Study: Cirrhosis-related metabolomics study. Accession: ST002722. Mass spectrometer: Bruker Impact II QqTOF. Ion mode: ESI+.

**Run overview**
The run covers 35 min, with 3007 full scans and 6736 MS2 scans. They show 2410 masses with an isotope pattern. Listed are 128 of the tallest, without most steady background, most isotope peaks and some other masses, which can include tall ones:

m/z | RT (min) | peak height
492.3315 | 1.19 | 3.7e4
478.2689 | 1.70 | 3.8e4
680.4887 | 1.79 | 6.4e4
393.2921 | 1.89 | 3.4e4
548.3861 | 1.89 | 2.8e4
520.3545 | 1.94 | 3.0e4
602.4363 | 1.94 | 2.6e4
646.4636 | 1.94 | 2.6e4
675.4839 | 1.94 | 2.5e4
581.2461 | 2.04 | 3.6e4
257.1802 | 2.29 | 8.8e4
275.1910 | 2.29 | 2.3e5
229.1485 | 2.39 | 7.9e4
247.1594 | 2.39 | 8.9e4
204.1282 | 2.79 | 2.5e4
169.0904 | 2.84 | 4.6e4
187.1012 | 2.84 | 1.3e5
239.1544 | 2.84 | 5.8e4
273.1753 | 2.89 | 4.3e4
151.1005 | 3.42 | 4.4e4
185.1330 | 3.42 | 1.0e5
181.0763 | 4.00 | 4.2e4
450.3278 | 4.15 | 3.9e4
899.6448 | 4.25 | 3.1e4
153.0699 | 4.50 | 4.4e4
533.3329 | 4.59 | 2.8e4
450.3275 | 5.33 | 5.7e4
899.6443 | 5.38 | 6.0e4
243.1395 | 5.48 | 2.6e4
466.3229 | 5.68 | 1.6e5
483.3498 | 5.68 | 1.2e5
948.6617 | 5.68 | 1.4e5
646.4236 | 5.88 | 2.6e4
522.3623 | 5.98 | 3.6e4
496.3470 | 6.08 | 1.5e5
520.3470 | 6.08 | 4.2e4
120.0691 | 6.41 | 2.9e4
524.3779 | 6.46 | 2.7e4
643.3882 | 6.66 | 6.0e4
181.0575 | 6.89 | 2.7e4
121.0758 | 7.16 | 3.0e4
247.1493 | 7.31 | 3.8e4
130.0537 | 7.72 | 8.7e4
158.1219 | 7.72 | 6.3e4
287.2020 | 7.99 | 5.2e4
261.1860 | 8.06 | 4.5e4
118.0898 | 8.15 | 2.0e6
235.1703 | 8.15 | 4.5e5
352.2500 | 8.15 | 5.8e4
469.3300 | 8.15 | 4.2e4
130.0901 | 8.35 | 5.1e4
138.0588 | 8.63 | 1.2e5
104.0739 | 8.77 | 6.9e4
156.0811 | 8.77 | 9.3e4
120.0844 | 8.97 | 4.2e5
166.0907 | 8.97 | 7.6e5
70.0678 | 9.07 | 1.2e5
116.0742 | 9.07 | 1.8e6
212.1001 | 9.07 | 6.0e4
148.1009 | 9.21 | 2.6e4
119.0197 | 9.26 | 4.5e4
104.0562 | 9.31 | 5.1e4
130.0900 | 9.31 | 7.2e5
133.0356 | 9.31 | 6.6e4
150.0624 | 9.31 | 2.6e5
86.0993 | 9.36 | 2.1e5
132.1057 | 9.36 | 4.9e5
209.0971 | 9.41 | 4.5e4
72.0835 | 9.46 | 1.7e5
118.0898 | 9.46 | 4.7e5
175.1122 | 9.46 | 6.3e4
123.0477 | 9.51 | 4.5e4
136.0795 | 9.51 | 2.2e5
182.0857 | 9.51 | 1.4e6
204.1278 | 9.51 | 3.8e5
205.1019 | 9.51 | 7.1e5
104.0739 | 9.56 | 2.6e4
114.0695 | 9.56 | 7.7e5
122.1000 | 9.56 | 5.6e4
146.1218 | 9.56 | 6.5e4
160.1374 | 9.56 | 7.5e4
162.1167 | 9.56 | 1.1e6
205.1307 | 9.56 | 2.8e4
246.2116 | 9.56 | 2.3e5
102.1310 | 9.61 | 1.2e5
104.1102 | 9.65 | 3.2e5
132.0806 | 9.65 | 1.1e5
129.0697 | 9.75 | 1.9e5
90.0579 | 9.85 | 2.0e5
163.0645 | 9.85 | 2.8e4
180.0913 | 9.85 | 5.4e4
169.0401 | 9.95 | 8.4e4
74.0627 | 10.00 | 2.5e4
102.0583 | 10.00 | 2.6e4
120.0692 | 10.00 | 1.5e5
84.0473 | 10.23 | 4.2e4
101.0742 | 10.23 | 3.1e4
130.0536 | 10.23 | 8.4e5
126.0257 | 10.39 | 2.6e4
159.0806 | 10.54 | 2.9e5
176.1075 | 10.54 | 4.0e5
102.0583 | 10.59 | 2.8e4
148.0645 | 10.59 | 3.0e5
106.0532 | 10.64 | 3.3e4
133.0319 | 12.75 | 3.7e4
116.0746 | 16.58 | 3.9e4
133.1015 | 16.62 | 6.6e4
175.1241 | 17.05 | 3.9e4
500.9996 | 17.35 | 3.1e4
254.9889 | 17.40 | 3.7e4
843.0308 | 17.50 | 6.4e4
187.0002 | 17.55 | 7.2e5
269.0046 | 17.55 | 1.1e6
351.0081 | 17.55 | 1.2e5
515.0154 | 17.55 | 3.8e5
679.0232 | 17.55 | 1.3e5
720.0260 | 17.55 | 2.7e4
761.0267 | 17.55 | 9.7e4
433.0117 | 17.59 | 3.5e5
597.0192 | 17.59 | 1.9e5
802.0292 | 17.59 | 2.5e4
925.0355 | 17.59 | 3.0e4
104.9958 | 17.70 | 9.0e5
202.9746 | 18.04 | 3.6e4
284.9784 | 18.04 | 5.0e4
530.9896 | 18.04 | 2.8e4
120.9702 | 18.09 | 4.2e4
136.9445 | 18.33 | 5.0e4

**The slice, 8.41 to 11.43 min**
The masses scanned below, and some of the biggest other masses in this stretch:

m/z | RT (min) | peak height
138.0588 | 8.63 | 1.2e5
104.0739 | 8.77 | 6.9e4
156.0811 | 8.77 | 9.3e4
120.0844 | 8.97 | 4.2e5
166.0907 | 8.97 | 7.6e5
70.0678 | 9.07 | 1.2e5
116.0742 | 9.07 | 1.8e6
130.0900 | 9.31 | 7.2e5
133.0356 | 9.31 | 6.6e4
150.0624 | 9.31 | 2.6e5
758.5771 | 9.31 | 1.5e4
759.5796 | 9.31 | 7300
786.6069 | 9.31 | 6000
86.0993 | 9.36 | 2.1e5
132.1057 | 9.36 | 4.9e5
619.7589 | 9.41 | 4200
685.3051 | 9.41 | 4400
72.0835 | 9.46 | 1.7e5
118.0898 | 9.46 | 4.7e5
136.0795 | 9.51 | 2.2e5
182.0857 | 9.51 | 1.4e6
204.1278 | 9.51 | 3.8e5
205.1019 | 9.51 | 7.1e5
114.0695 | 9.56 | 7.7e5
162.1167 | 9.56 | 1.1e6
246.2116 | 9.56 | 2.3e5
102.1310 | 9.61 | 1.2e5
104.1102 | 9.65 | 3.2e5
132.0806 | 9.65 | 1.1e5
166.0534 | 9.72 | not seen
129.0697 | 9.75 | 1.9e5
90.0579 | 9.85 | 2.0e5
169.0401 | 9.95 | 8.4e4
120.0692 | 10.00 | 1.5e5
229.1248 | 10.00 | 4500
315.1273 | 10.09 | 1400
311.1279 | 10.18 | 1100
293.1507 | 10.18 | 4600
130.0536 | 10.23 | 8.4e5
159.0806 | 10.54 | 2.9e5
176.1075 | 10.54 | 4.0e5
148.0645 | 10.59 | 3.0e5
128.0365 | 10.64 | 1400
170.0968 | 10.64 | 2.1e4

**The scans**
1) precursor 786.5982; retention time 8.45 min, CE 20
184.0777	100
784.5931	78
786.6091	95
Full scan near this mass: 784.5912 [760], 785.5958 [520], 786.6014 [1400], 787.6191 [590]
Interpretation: Best ion formula, uncertain: C44H85NO8P+. This scan alone may not settle the call. Confidence 0.81.
Peak assignments: m/z 184.0777 C12H10NO+; m/z 786.6091 precursor

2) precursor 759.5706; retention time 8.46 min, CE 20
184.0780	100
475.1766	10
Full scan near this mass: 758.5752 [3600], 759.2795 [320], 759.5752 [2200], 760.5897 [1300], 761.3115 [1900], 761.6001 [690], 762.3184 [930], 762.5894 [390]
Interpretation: A weak lead: PC 34:2, C42H80NO8P, [M+H]+. The selected precursor is its M+1 isotope peak. Confidence 0.63.

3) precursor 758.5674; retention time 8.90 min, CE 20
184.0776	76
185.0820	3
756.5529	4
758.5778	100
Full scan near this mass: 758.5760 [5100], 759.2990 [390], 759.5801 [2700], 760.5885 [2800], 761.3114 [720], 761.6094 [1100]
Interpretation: Probably PC 34:2, C42H80NO8P, as [M+H]+. This scan alone may not settle the call. Confidence 0.85.
Peak assignments: m/z 184.0776 C12H10NO+; m/z 758.5778 precursor

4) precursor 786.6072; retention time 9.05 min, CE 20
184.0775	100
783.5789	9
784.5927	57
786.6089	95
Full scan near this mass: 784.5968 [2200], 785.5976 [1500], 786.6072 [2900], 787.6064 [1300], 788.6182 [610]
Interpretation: Best ion formula, uncertain: C44H85NO8P+. This scan alone may not settle the call. Confidence 0.81.
Peak assignments: m/z 184.0775 C12H10NO+; m/z 786.6089 precursor

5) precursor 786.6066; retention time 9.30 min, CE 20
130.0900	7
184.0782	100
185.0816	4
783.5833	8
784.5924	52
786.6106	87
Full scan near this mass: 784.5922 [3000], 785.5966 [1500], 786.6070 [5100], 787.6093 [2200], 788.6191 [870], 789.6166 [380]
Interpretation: Best ion formula, uncertain: C44H85NO8P+. This scan alone may not settle the call.

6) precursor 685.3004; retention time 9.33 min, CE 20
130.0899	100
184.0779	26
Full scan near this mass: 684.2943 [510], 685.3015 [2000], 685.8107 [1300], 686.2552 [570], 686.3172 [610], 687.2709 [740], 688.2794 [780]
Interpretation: Likely multiply charged ion. This ion alone may not settle the call. Confidence 0.90.

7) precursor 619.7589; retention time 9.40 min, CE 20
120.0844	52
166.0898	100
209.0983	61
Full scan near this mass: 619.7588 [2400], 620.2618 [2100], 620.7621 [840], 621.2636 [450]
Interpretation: Likely multiply charged ion. This ion alone may not settle the call. Confidence 0.90.

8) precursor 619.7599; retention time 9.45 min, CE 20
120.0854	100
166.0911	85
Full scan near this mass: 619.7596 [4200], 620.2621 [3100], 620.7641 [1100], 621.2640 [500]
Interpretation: Likely multiply charged ion. This ion alone may not settle the call. Confidence 0.90.

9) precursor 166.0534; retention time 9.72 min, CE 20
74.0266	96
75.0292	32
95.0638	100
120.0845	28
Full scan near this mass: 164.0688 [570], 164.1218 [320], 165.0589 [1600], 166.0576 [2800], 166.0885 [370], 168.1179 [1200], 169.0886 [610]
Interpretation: Best ion formula, uncertain: C5H12NO3S+. This scan alone may not settle the call. Some main peaks are unassigned, so the spectrum may be mixed.

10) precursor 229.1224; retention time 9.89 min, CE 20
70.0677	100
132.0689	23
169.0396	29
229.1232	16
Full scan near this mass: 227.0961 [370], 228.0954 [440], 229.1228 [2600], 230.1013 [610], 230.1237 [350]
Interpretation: The ion is C7H21N2O4S+. This ion alone may not settle the call. Some main peaks are unassigned, so the spectrum may be mixed.

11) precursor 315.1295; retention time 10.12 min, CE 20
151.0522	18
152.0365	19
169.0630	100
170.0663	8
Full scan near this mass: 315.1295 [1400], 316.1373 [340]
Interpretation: The ion is C10H20N4NaO6+.

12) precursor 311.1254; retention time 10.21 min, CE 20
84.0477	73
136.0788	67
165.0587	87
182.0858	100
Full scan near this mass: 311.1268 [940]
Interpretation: Likely Glutamyltyrosine, NC(CCC(=O)NC(Cc1ccc(O)cc1)C(=O)O)C(=O)O (C14H18N2O6, [M+H]+). Confidence 0.86.
Possible structures for C14H18N2O6 [M+H]+ (probability): Glutamyltyrosine, NC(CCC(=O)NC(Cc1ccc(O)cc1)C(=O)O)C(=O)O, p=0.86; other, p=0.14

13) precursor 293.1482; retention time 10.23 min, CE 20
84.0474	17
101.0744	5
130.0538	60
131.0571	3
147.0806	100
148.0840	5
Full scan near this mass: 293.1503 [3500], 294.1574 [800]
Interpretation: The ion is C10H21N4O6+.

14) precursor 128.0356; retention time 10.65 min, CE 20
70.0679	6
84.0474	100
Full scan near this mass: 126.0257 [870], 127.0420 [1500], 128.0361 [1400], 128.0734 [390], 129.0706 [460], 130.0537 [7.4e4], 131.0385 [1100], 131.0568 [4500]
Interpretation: Best ion formula, uncertain: C5H6NO3+. This scan alone may not settle the call.

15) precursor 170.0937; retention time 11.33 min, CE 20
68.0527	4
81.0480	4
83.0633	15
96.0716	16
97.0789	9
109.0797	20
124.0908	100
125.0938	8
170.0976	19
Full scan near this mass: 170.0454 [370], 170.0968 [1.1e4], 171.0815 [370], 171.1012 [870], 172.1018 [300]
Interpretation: Best ion formula, uncertain: C7H12N3O2+. This scan alone may not settle the call.

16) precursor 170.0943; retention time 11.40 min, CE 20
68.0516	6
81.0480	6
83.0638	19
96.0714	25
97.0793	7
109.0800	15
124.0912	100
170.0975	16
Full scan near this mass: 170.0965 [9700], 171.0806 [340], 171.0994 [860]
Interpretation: The ion is C7H12N3O2+. This scan alone may not settle the call.

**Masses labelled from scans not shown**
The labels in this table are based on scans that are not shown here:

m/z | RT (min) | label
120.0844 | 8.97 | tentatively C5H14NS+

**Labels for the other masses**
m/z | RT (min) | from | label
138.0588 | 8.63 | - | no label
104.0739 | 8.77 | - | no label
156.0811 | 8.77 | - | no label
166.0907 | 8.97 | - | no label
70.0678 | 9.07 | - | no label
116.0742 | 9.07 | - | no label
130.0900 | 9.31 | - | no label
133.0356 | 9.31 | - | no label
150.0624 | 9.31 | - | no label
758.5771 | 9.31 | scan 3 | likely PC 34:2, C42H80NO8P [M+H]+
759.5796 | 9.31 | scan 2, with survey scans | probably an isotope peak of 758.5771
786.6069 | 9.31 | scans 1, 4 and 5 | tentatively C44H85NO8P+
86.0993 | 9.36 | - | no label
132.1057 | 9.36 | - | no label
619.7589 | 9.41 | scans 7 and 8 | probably a multiply charged ion
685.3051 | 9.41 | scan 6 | probably a multiply charged ion
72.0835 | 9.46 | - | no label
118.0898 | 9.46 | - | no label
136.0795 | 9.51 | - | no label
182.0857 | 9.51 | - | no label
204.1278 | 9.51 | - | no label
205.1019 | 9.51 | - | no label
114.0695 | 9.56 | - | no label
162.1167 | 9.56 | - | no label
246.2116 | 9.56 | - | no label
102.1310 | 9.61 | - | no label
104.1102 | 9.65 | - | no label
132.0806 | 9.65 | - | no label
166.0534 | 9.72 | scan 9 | tentatively C5H12NO3S+ (the spectrum may be mixed) (not in the survey scan, so doubtful)
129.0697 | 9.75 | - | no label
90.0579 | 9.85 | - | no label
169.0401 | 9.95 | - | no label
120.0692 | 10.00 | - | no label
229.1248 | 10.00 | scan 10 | probably C7H21N2O4S+ (the spectrum may be mixed)
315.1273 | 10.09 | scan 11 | probably C10H20N4NaO6+
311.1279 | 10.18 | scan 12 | likely Glutamyltyrosine, C14H18N2O6 [M+H]+
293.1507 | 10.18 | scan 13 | probably C10H21N4O6+
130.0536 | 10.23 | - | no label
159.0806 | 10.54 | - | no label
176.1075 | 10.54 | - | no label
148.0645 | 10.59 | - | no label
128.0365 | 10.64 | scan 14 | tentatively C5H6NO3+
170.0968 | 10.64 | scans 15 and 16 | tentatively C7H12N3O2+